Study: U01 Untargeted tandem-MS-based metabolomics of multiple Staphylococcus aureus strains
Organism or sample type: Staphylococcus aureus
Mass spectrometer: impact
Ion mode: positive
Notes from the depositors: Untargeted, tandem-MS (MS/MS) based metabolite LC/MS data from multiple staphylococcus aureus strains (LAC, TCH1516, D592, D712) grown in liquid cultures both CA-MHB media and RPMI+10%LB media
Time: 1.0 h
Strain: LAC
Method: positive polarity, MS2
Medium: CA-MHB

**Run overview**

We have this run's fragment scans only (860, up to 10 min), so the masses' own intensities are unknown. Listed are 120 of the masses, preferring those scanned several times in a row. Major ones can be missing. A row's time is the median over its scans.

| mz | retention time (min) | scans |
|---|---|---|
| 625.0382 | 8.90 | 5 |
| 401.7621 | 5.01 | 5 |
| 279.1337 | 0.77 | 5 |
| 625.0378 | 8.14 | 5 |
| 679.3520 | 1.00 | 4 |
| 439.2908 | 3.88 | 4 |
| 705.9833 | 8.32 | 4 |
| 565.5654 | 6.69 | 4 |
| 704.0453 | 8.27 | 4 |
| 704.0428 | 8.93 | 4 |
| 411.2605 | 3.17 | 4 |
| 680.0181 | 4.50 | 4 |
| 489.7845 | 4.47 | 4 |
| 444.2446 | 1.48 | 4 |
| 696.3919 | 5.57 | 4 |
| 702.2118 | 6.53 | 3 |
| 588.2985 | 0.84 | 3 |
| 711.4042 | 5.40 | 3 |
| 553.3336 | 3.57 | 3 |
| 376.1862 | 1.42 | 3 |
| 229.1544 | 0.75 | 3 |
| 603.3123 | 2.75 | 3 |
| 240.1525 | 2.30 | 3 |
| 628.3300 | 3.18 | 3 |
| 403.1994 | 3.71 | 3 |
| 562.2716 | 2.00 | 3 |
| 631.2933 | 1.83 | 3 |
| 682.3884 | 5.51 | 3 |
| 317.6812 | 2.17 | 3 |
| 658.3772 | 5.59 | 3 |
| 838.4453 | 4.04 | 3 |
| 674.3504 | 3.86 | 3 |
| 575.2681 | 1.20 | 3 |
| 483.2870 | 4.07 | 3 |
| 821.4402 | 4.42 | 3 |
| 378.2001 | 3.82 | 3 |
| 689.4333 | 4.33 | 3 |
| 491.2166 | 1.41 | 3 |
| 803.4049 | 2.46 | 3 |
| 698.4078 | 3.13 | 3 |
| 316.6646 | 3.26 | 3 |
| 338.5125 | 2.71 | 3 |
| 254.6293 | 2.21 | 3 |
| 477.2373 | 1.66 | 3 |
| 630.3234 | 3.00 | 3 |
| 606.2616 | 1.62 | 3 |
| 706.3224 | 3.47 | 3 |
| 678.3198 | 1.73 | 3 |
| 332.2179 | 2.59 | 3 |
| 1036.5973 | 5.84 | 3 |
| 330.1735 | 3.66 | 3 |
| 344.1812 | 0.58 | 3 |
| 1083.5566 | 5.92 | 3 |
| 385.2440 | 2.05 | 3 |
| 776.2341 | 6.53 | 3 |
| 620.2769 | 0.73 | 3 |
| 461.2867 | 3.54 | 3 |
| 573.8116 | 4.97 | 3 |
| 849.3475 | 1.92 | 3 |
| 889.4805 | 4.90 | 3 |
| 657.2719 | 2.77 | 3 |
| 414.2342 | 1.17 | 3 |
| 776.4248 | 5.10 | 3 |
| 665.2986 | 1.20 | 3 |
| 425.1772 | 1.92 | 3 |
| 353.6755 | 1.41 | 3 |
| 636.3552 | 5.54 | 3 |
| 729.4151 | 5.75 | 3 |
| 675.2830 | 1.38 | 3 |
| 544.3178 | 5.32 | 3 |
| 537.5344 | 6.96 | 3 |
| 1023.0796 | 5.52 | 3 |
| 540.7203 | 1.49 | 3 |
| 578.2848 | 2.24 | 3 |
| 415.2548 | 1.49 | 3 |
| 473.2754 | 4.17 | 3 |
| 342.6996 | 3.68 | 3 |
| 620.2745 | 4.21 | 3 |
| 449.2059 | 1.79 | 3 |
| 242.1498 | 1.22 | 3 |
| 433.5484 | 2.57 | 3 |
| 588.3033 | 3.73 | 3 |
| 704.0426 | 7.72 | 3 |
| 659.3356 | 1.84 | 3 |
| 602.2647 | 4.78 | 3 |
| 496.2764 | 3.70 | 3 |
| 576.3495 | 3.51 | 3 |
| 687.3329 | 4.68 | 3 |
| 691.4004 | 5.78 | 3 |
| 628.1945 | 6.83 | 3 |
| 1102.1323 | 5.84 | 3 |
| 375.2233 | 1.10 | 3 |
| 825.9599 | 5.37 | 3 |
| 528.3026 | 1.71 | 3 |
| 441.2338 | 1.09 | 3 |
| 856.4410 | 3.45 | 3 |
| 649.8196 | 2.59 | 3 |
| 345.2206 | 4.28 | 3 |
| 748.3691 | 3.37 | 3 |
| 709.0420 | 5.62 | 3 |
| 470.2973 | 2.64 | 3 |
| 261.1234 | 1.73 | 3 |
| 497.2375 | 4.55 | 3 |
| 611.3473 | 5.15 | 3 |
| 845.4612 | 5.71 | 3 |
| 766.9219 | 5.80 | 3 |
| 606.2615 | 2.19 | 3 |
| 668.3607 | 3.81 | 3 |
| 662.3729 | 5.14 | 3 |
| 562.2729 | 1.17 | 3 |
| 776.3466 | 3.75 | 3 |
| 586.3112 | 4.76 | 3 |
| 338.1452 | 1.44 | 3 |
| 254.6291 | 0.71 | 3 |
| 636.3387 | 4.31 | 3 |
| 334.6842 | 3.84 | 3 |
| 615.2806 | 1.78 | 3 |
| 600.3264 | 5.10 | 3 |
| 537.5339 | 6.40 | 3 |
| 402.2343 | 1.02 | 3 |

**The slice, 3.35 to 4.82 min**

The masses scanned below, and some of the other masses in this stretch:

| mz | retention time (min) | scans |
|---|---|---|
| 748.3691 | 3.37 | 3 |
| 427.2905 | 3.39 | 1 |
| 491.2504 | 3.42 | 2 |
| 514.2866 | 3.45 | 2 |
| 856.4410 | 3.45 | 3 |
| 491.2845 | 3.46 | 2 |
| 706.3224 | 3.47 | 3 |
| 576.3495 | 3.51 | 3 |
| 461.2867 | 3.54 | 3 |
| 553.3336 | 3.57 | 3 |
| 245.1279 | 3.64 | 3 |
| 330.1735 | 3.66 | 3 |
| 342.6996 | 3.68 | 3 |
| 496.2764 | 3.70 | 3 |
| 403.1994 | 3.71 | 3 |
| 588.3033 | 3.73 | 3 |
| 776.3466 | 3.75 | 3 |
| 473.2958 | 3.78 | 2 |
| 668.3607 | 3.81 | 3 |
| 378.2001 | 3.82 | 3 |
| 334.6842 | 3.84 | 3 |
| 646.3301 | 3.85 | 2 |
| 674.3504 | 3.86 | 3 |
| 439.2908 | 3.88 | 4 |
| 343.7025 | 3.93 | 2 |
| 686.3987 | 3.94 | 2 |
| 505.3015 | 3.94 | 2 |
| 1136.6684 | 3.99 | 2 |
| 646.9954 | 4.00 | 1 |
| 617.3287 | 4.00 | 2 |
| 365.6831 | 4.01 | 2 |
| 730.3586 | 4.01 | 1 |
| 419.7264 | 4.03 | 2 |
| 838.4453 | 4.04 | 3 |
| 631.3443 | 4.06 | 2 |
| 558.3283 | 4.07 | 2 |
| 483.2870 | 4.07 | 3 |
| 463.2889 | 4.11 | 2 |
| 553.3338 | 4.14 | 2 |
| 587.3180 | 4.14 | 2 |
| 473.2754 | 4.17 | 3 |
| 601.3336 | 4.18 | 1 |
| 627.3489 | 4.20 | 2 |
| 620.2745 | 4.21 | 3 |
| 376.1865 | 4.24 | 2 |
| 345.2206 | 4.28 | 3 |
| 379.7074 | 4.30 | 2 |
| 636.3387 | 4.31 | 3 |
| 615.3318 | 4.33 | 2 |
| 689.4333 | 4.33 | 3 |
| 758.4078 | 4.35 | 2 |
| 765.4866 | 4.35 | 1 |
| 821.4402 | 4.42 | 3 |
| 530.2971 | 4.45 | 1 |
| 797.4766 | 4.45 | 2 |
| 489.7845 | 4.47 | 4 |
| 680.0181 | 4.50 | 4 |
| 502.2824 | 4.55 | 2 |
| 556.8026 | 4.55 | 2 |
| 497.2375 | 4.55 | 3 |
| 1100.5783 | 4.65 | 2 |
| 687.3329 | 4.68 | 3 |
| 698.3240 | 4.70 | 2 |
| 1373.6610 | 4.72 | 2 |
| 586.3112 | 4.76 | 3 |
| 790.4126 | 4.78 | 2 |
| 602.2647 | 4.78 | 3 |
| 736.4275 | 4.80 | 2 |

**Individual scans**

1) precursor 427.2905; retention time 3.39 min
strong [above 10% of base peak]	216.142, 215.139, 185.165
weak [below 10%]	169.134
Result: C21H39N4O5+; most likely C21H38N4O5 as [M+H]+. No structure assigned.
Assigned peaks:
- 169.134: C9H17N2O+
- 185.165: C10H21N2O+
- 215.139: C10H19N2O3+

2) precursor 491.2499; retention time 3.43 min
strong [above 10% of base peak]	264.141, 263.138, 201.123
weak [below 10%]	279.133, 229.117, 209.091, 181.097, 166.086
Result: C24H35N4O7+; most likely C24H34N4O7 as [M+H]+. No structure assigned. Likely class: Carboxylic acids and derivatives.
Assigned peaks:
- 166.086: C9H12NO2+
- 181.097: C9H13N2O2+
- 201.123: C9H17N2O3+
- 209.091: C10H13N2O3+
- 229.117: C10H17N2O4+
- 263.138: C14H19N2O3+
- 279.133: C14H19N2O4+
Possible structures for C24H34N4O7 [M+H]+ (probability):
- CCC(C)C(NC(=O)C(N)CC(=O)O)C(=O)N1CCCC1C(=O)NC(Cc1ccccc1)C(=O)O (14%)
- CC(C)C(NC(=O)C(N)CCC(=O)O)C(=O)N1CCCC1C(=O)NC(Cc1ccccc1)C(=O)O (in silico) (12%)
- something else (74%)

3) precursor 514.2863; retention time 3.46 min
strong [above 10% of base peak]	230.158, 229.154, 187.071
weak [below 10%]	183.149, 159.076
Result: The ion is C23H40N5O8+.
Assigned peaks:
- 159.076: C6H11N2O3+
- 183.149: C10H19N2O+
- 187.071: C7H11N2O4+
- 229.154: C11H21N2O3+

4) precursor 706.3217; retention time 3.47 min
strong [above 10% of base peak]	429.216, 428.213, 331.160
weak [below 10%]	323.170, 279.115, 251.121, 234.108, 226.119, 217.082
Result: C32H48N7O9S+; most likely C32H47N7O9S as [M+H]+. No structure assigned. Likely class: Polypeptides.
Possible structures for C32H47N7O9S [M+H]+ (probability):
- CSCCC(N)C(=O)NC(Cc1ccccc1)C(=O)N1CCCC1C(=O)N1CCCC1C(=O)NC(CCC(N)=O)C(=O)NC(CO)C(=O)O (in silico) (21%)
- something else (79%)

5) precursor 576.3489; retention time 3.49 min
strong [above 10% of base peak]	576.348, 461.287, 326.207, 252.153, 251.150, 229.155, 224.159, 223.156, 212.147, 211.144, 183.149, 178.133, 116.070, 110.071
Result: C28H46N7O6+; most likely C28H45N7O6 as [M+H]+. No structure assigned.
Assigned peaks:
- 110.071: C5H8N3+
- 116.070: C5H10NO2+
- 178.133: C10H16N3+
- 183.149: C10H19N2O+
- 211.144: C11H19N2O2+
- 229.155: C11H21N2O3+
- 576.348: C28H46N7O6+ precursor
Possible structures for C28H45N7O6 [M+H]+ (probability):
- CC(C)CC(NC(=O)C1CCCN1C(=O)C(CC(C)C)NC(=O)C(N)Cc1cnc[nH]1)C(=O)N1CCCC1C(=O)O (13%)
- CCC(C)C(NC(=O)C1CCCN1C(=O)C(NC(=O)C(N)Cc1cnc[nH]1)C(C)CC)C(=O)N1CCCC1C(=O)O (in silico) (4%)
- CCC(C)C(NC(=O)C(N)Cc1cnc[nH]1)C(=O)N1CCCC1C(=O)NC(CC(C)C)C(=O)N1CCCC1C(=O)O (in silico) (3%)
- something else (80%)

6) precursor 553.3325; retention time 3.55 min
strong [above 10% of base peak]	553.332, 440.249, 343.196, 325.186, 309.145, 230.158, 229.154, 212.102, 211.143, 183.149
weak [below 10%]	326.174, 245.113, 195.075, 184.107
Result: C26H45N6O7+; most likely C26H44N6O7 as [M+H]+. No structure assigned.
Assigned peaks:
- 183.149: C10H19N2O+
- 184.107: C8H14N3O2+
- 195.075: C9H11N2O3+
- 211.143: C11H19N2O2+
- 212.102: C9H14N3O3+
- 229.154: C11H21N2O3+
- 309.145: C15H21N2O5+
- 325.186: C15H25N4O4+
- 343.196: C15H27N4O5+
- 553.332: C26H45N6O7+ precursor

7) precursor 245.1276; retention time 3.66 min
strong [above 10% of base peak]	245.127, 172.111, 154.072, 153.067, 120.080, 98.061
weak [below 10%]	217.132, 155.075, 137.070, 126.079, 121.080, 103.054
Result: The ion is C14H17N2O2+. Likely class: Carboxylic acids and derivatives.
Assigned peaks:
- 98.061: C5H8NO+
- 103.054: C8H7+
- 120.080: C8H10N+
- 137.070: C7H9N2O+
- 172.111: C12H14N+
- 217.132: C13H17N2O+
- 245.127: C14H17N2O2+ precursor

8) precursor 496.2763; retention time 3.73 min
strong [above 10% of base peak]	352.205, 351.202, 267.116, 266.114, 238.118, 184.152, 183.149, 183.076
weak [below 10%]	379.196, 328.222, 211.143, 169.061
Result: C23H38N5O7+; most likely C23H37N5O7 as [M+H]+. No structure assigned. Likely class: Polypeptides.
Assigned peaks:
- 169.061: C7H9N2O3+
- 183.076: C8H11N2O3+
- 183.149: C10H19N2O+
- 211.143: C11H19N2O2+
- 238.118: C11H16N3O3+
- 328.222: C16H30N3O4+
- 379.196: C18H27N4O5+
Possible structures for C23H37N5O7 [M+H]+ (probability):
- CCC(C)C(NC(=O)C1CCCN1C(=O)CNC(=O)C1CCC(=O)N1)C(=O)NC(C(=O)O)C(C)C (in silico) (15%)
- CC(C)CC(NC(=O)C1CCCN1C(=O)CNC(=O)C1CCC(=O)N1)C(=O)NC(C(=O)O)C(C)C (in silico) (4%)
- something else (81%)

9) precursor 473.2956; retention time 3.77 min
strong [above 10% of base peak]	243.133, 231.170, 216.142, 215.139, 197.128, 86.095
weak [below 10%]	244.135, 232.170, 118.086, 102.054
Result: C22H41N4O7+; most likely C22H40N4O7 as [M+H]+. No structure assigned.
Assigned peaks:
- 86.095: C5H12N+
- 102.054: C4H8NO2+
- 118.086: C5H12NO2+
- 197.128: C10H17N2O2+
- 215.139: C10H19N2O3+
- 231.170: C11H23N2O3+
- 232.170: C15H22NO+
- 243.133: C11H19N2O4+

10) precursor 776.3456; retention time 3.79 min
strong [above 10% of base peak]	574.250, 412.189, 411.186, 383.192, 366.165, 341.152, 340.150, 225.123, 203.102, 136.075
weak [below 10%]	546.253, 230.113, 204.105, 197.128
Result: C35H50N7O13+; most likely C35H49N7O13 as [M+H]+. No structure assigned. Likely class: Polypeptides.
Assigned peaks:
- 136.075: C8H10NO+
- 197.128: C10H17N2O2+
- 225.123: C11H17N2O3+
Possible structures for C35H49N7O13 [M+H]+ (probability):
- CC(C)CC(NC(=O)C1CCC(=O)N1)C(=O)NC(CC(=O)O)C(=O)NC(C)C(=O)NC(Cc1ccc(O)cc1)C(=O)N1CCCC1C(=O)NC(CO)C(=O)O (in silico) (10%)
- something else (90%)

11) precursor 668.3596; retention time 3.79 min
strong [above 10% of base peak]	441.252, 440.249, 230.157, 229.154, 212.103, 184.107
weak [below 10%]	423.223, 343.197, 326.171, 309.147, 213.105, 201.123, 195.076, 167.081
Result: C30H50N7O10+; most likely C30H49N7O10 as [M+H]+. No structure assigned. Likely class: Peptidomimetics.
Assigned peaks:
- 167.081: C8H11N2O2+
- 184.107: C8H14N3O2+
- 195.076: C9H11N2O3+
- 201.123: C9H17N2O3+
- 212.103: C9H14N3O3+
- 229.154: C11H21N2O3+
- 309.147: C20H21O3+

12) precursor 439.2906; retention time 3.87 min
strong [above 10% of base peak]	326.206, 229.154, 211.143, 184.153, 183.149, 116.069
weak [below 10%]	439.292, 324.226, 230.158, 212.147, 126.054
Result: C22H39N4O5+; most likely C22H38N4O5 as [M+H]+. No structure assigned. Likely class: Polypeptides.
Assigned peaks:
- 116.069: C5H10NO2+
- 126.054: C6H8NO2+
- 183.149: C10H19N2O+
- 211.143: C11H19N2O2+
- 229.154: C11H21N2O3+
- 324.226: C17H30N3O3+
- 326.206: C16H28N3O4+
- 439.292: C22H39N4O5+ precursor
Possible structures for C22H38N4O5 [M+H]+ (probability):
- CC(C)CC(N)C(=O)N1CCCC1C(=O)NC(CC(C)C)C(=O)N1CCCC1C(=O)O (in silico) (7%)
- CCC(C)C(N)C(=O)N1CCCC1C(=O)NC(CC(C)C)C(=O)N1CCCC1C(=O)O (in silico) (4%)
- CCC(C)C(NC(=O)C1CCCN1C(=O)C(N)CC(C)C)C(=O)N1CCCC1C(=O)O (in silico) (3%)
- something else (86%)

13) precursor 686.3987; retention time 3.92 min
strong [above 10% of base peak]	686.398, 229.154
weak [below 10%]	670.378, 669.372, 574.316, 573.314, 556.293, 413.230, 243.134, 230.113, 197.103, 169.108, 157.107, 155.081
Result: [M+H]+ of C33H51N9O7; a weak lead is CCC(C)C(NC(=O)C1CCCN1C(=O)C(Cc1ccccc1)NC(=O)C1CCCN1C(=O)CNC(=O)C(N)CCCNC(=N)N)C(=O)O or something close to it. Likely class: Polypeptides.
Assigned peaks:
- 155.081: C7H11N2O2+
- 157.107: C6H13N4O+
- 169.108: C7H13N4O+
- 197.103: C8H13N4O2+
- 229.154: C11H21N2O3+
- 669.372: C33H49N8O7+

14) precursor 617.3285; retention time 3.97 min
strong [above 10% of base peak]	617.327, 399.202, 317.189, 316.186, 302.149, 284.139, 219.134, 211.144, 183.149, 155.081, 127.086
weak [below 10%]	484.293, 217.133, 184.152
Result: C30H45N6O8+; most likely C30H44N6O8 as [M+H]+. No structure assigned. Likely class: Polypeptides.
Assigned peaks:
- 127.086: C6H11N2O+
- 155.081: C7H11N2O2+
- 183.149: C10H19N2O+
- 211.144: C11H19N2O2+
- 217.133: C13H17N2O+
- 302.149: C16H20N3O3+
- 316.186: C14H26N3O5+
- 617.327: C30H45N6O8+ precursor
Possible structures for C30H44N6O8 [M+H]+ (probability):
- CC(C)CC(NC(=O)C1CCCN1C(=O)C(Cc1ccccc1)NC(=O)C1CCCN1C(=O)CN)C(=O)NC(CO)C(=O)O (in silico) (8%)
- CCC(C)C(NC(=O)C1CCCN1C(=O)C(Cc1ccccc1)NC(=O)C1CCCN1C(=O)CN)C(=O)NC(CO)C(=O)O (in silico) (8%)
- something else (84%)

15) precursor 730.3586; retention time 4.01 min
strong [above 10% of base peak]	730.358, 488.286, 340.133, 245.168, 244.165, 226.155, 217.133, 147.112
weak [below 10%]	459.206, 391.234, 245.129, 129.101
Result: Comes out with scan 13, and together they fit one molecule, C33H51N9O7, as [M+H]+ there and [M+2Na-H]+ here. Without that clue: C35H52N7O8S+; most likely C35H51N7O8S as [M+H]+. No structure assigned.
Assigned peaks:
- 129.101: C6H13N2O+
- 147.112: C6H15N2O2+
- 217.133: C13H17N2O+
- 226.155: C11H20N3O2+
- 244.165: C11H22N3O3+
- 730.358: C35H52N7O8S+ precursor
Possible structures for C35H51N7O8S [M+H]+ (probability):
- CSCCC(NC(=O)C1CCC(=O)N1)C(=O)N1CCCC1C(=O)NC(Cc1ccccc1)C(=O)N1CCCC1C(=O)NC(CCCCN)C(=O)O (in silico) (23%)
- something else (77%)

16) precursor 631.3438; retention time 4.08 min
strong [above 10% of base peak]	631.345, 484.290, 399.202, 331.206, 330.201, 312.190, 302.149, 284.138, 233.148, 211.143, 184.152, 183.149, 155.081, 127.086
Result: C31H47N6O8+; most likely C31H46N6O8 as [M+H]+. No structure assigned. Likely class: Polypeptides.
Assigned peaks:
- 127.086: C6H11N2O+
- 155.081: C7H11N2O2+
- 183.149: C10H19N2O+
- 211.143: C11H19N2O2+
- 284.138: C16H18N3O2+
- 302.149: C16H20N3O3+
- 312.190: C15H26N3O4+
- 330.201: C15H28N3O5+
- 631.345: C31H47N6O8+ precursor

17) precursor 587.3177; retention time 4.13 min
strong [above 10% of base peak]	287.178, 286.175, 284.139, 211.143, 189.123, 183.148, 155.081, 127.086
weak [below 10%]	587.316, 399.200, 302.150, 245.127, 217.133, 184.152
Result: C29H43N6O7+; most likely C29H42N6O7 as [M+H]+. No structure assigned. Likely class: Polypeptides.
Assigned peaks:
- 127.086: C6H11N2O+
- 155.081: C7H11N2O2+
- 183.148: C10H19N2O+
- 189.123: C8H17N2O3+
- 211.143: C11H19N2O2+
- 217.133: C13H17N2O+
- 245.127: C14H17N2O2+
- 284.139: C16H18N3O2+
- 286.175: C13H24N3O4+
- 399.200: C21H27N4O4+
- 587.316: C29H43N6O7+ precursor
Possible structures for C29H42N6O7 [M+H]+ (probability):
- CC(C)CC(NC(=O)C1CCCN1C(=O)C(Cc1ccccc1)NC(=O)C1CCCN1C(=O)CN)C(=O)NCC(=O)O (in silico) (13%)
- CCC(C)C(NC(=O)C1CCCN1C(=O)C(Cc1ccccc1)NC(=O)C1CCCN1C(=O)CN)C(=O)NCC(=O)O (in silico) (6%)
- something else (81%)

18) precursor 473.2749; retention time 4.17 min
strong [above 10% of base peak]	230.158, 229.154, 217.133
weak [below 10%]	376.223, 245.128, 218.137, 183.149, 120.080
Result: C25H37N4O5+; most likely C25H36N4O5 as [M+H]+. No structure assigned.
Assigned peaks:
- 120.080: C8H10N+
- 183.149: C10H19N2O+
- 217.133: C13H17N2O+
- 229.154: C11H21N2O3+
- 245.128: C14H17N2O2+
- 376.223: C20H30N3O4+
Possible structures for C25H36N4O5 [M+H]+ (probability):
- CCC(C)C(NC(=O)C1CCCN1C(=O)C(Cc1ccccc1)NC(=O)C1CCCN1)C(=O)O (in silico) (19%)
- CC(C)CC(NC(=O)C1CCCN1C(=O)C(Cc1ccccc1)NC(=O)C1CCCN1)C(=O)O (in silico) (3%)
- something else (78%)

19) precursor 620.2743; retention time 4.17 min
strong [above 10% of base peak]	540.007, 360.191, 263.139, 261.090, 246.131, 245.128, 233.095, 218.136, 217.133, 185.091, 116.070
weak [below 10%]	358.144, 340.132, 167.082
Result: C29H42N5O8S+; most likely C29H41N5O8S as [M+H]+. No structure assigned. Likely class: Polypeptides.
Assigned peaks:
- 116.070: C5H10NO2+
- 167.082: C8H11N2O2+
- 185.091: C8H13N2O3+
- 217.133: C13H17N2O+
- 245.128: C14H17N2O2+
- 263.139: C14H19N2O3+
Possible structures for C29H41N5O8S [M+H]+ (probability):
- CSCCC(NC(=O)C(N)CCC(=O)O)C(=O)N1CCCC1C(=O)NC(Cc1ccccc1)C(=O)N1CCCC1C(=O)O (in silico) (23%)
- something else (77%)

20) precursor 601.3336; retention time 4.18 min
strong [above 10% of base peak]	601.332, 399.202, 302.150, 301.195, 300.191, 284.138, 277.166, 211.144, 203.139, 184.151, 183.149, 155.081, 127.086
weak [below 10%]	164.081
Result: C30H45N6O7+; most likely C30H44N6O7 as [M+H]+. No structure assigned. Likely class: Polypeptides.
Assigned peaks:
- 127.086: C6H11N2O+
- 155.081: C7H11N2O2+
- 164.081: C8H10N3O+
- 183.149: C10H19N2O+
- 203.139: C9H19N2O3+
- 211.144: C11H19N2O2+
- 284.138: C16H18N3O2+
- 300.191: C14H26N3O4+
- 302.150: C16H20N3O3+
- 399.202: C21H27N4O4+
- 601.332: C30H45N6O7+ precursor
Possible structures for C30H44N6O7 [M+H]+ (probability):
- CC(C)CC(NC(=O)C1CCCN1C(=O)C(Cc1ccccc1)NC(=O)C1CCCN1C(=O)CN)C(=O)NC(C)C(=O)O (in silico) (8%)
- CCC(C)C(NC(=O)C1CCCN1C(=O)C(Cc1ccccc1)NC(=O)C1CCCN1C(=O)CN)C(=O)NC(C)C(=O)O (in silico) (4%)
- something else (88%)

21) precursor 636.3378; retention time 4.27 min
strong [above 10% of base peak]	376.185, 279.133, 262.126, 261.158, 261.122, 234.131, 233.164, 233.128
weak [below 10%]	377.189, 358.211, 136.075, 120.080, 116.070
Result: C34H46N5O7+; most likely C34H45N5O7 as [M+H]+. No structure assigned.
Assigned peaks:
- 116.070: C5H10NO2+
- 120.080: C8H10N+
- 136.075: C8H10NO+
- 233.128: C13H17N2O2+
- 233.164: C14H21N2O+
- 261.122: C14H17N2O3+
- 261.158: C15H21N2O2+
- 279.133: C14H19N2O4+
- 358.211: C20H28N3O3+
- 376.185: C19H26N3O5+
Possible structures for C34H45N5O7 [M+H]+ (probability):
- CCC(C)C(NC(=O)C(N)Cc1ccccc1)C(=O)N1CCCC1C(=O)NC(Cc1ccc(O)cc1)C(=O)N1CCCC1C(=O)O (in silico) (7%)
- CC(C)CC(NC(=O)C(N)Cc1ccccc1)C(=O)N1CCCC1C(=O)NC(Cc1ccc(O)cc1)C(=O)N1CCCC1C(=O)O (in silico) (5%)
- something else (88%)

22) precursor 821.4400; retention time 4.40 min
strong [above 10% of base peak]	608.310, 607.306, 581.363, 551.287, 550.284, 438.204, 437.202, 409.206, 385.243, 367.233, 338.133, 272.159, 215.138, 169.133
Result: C38H61N8O12+; most likely C38H60N8O12 as [M+H]+. No structure assigned. Likely class: Polypeptides.
Assigned peaks:
- 169.133: C9H17N2O+
- 215.138: C10H19N2O3+
Possible structures for C38H60N8O12 [M+H]+ (probability):
- CC(C)CC(NC(=O)C(NC(=O)C1CCCN1C(=O)C(CCC(=O)O)NC(=O)C1CCC(=O)N1)C(C)C)C(=O)NCC(=O)N1CCCC1C(=O)NC(C(=O)O)C(C)C (in silico) (20%)
- something else (80%)

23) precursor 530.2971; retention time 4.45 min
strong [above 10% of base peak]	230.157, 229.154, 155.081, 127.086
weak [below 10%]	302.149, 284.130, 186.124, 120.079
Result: C27H40N5O6+; most likely C27H39N5O6 as [M+H]+. No structure assigned.
Assigned peaks:
- 120.079: C8H10N+
- 127.086: C6H11N2O+
- 155.081: C7H11N2O2+
- 186.124: C8H16N3O2+
- 229.154: C11H21N2O3+
- 302.149: C16H20N3O3+
Possible structures for C27H39N5O6 [M+H]+ (probability):
- CCC(C)C(NC(=O)C1CCCN1C(=O)C(Cc1ccccc1)NC(=O)C1CCCN1C(=O)CN)C(=O)O (49%)
- CC(C)CC(NC(=O)C1CCCN1C(=O)C(Cc1ccccc1)NC(=O)C1CCCN1C(=O)CN)C(=O)O (21%)
- something else (30%)

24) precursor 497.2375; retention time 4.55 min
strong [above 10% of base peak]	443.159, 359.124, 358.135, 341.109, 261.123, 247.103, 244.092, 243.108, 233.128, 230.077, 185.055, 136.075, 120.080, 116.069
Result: Small ions: 116.069 C5H10NO2+. No formula scored well. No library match.

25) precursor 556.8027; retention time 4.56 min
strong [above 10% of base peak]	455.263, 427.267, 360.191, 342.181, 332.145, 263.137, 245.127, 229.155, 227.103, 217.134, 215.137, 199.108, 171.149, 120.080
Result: Small ions: 171.149 C9H19N2O+, 120.080 C8H10N+. No formula scored well. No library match.

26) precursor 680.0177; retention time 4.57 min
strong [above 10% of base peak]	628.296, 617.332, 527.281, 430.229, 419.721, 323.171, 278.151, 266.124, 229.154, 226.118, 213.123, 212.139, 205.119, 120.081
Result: Small ions: 120.081 C8H10N+. No formula scored well. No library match.

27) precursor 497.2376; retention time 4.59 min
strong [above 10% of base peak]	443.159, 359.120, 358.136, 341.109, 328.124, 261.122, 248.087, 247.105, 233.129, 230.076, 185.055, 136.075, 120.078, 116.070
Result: Small ions: 116.070 C5H10NO2+. No formula scored well. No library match.

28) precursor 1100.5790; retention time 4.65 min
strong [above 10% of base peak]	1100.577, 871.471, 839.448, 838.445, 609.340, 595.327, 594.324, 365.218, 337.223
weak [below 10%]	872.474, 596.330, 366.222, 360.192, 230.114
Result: The ion is C55H78N11O13+. Likely class: Carboxylic acids and derivatives.

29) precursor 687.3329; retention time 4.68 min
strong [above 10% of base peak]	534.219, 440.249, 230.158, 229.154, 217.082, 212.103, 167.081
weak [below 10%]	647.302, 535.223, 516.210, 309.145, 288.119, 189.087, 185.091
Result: No formula scored well. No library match.

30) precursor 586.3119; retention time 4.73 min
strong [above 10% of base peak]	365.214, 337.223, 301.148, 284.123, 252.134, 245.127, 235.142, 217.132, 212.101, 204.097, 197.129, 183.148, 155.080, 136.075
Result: No formula scored well. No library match.

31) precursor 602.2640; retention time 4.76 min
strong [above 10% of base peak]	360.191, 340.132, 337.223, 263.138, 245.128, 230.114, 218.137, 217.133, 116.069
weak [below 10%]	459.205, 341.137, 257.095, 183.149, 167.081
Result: C29H40N5O7S+; most likely C29H39N5O7S as [M+H]+. No structure assigned.
Assigned peaks:
- 116.069: C5H10NO2+
- 167.081: C8H11N2O2+
- 183.149: C10H19N2O+
- 217.133: C13H17N2O+
- 245.128: C14H17N2O2+
- 263.138: C14H19N2O3+
- 340.132: C15H22N3O4S+
Possible structures for C29H39N5O7S [M+H]+ (probability):
- CSCCC(NC(=O)C1CCC(=O)N1)C(=O)N1CCCC1C(=O)NC(Cc1ccccc1)C(=O)N1CCCC1C(=O)O (in silico) (22%)
- something else (78%)

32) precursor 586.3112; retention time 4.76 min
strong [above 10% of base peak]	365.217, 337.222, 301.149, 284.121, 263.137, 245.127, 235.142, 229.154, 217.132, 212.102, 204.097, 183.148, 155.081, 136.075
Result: Tentative composition C26H44N5O10+. The call may need more than this one scan.
Assigned peaks:
- 136.075: C8H10NO+
- 155.081: C7H11N2O2+
- 183.148: C10H19N2O+
- 204.097: C7H14N3O4+
- 212.102: C9H14N3O3+
- 217.132: C13H17N2O+
- 229.154: C11H21N2O3+
- 235.142: C13H19N2O2+
- 245.127: C14H17N2O2+
- 263.137: C14H19N2O3+

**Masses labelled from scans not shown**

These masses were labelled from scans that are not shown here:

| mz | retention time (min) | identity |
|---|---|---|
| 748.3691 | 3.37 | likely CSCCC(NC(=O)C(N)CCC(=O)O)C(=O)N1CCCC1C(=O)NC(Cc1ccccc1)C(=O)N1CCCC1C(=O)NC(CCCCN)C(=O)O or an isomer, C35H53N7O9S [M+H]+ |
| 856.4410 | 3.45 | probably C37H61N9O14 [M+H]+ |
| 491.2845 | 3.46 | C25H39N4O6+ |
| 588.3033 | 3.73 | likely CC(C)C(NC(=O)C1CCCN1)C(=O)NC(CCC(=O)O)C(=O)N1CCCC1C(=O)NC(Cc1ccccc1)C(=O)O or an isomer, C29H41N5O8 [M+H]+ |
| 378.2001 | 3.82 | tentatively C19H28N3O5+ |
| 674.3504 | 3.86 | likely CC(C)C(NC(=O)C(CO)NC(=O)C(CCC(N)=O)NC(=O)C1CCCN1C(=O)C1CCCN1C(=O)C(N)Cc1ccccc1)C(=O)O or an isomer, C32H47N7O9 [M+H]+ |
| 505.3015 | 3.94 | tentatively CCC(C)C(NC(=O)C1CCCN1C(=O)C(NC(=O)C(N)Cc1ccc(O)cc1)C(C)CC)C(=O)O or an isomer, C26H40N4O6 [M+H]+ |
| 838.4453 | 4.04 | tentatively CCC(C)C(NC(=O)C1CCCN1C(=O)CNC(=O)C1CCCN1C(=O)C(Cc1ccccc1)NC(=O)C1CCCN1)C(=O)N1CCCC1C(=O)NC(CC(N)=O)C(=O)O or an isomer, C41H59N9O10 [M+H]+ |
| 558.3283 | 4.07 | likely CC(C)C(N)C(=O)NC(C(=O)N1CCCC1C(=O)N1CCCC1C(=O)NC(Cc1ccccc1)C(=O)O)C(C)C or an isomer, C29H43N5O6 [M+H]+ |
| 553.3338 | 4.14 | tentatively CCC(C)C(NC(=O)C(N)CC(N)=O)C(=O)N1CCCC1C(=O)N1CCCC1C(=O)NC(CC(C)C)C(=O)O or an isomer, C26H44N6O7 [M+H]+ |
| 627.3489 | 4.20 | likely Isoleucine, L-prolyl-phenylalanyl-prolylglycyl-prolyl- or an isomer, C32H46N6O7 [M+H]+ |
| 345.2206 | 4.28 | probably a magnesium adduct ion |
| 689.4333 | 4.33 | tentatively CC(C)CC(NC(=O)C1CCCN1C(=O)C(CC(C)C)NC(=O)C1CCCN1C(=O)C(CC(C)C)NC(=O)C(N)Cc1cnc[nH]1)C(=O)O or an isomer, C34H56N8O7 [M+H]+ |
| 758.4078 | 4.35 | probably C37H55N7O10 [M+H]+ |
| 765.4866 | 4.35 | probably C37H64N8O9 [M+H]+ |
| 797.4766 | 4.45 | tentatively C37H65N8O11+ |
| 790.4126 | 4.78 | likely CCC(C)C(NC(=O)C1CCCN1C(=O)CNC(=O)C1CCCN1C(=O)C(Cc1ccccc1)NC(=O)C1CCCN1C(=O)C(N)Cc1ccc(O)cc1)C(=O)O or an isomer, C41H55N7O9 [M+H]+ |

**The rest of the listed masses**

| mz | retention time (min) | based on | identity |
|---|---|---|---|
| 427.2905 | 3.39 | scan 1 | probably C21H38N4O5 [M+H]+ |
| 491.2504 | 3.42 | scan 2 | probably C24H34N4O7 [M+H]+ |
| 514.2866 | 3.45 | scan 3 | C23H40N5O8+ |
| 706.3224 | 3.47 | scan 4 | probably C32H47N7O9S [M+H]+ |
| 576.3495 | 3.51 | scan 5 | probably C28H45N7O6 [M+H]+ |
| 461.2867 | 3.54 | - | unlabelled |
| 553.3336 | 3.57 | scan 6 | probably C26H44N6O7 [M+H]+ |
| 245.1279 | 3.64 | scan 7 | C14H17N2O2+ |
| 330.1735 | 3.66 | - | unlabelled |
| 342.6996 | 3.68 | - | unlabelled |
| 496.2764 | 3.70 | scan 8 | probably C23H37N5O7 [M+H]+ |
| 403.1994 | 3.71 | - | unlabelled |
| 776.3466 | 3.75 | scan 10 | probably C35H49N7O13 [M+H]+ |
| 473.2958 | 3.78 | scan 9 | probably C22H40N4O7 [M+H]+ |
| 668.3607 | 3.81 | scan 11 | probably C30H49N7O10 [M+H]+ |
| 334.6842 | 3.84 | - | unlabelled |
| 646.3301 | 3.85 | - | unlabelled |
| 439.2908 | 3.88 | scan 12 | probably C22H38N4O5 [M+H]+ |
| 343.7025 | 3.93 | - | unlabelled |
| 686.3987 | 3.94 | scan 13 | tentatively CCC(C)C(NC(=O)C1CCCN1C(=O)C(Cc1ccccc1)NC(=O)C1CCCN1C(=O)CNC(=O)C(N)CCCNC(=N)N)C(=O)O or an isomer, C33H51N9O7 [M+H]+ |
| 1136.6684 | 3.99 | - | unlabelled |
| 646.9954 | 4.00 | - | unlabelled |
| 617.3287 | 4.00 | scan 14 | probably C30H44N6O8 [M+H]+ |
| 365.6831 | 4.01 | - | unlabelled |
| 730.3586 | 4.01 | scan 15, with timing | probably C35H51N7O8S [M+H]+, though it may just be [M+2Na-H]+ of the molecule that gives 686.3987 (C33H51N9O7) |
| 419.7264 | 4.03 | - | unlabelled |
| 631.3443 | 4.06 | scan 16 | probably C31H46N6O8 [M+H]+ |
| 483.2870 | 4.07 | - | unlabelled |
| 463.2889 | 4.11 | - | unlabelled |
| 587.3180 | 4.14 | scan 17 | probably C29H42N6O7 [M+H]+ |
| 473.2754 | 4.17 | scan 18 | probably C25H36N4O5 [M+H]+ |
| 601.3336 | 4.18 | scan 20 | probably C30H44N6O7 [M+H]+ |
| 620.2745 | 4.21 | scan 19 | probably C29H41N5O8S [M+H]+ |
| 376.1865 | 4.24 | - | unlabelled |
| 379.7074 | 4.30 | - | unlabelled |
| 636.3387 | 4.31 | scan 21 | probably C34H45N5O7 [M+H]+ |
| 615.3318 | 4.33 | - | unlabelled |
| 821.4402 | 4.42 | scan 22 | probably C38H60N8O12 [M+H]+ |
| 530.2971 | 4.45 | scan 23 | probably C27H39N5O6 [M+H]+ |
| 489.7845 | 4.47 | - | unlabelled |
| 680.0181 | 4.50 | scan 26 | unlabelled |
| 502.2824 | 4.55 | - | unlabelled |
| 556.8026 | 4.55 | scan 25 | unlabelled |
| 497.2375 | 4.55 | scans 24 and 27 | unlabelled |
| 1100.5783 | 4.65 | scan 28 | C55H78N11O13+ |
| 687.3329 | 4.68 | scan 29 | unlabelled |
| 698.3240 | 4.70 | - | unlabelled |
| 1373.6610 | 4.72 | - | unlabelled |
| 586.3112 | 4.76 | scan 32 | tentatively C26H44N5O10+ |
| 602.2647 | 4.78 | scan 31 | probably C29H39N5O7S [M+H]+ |
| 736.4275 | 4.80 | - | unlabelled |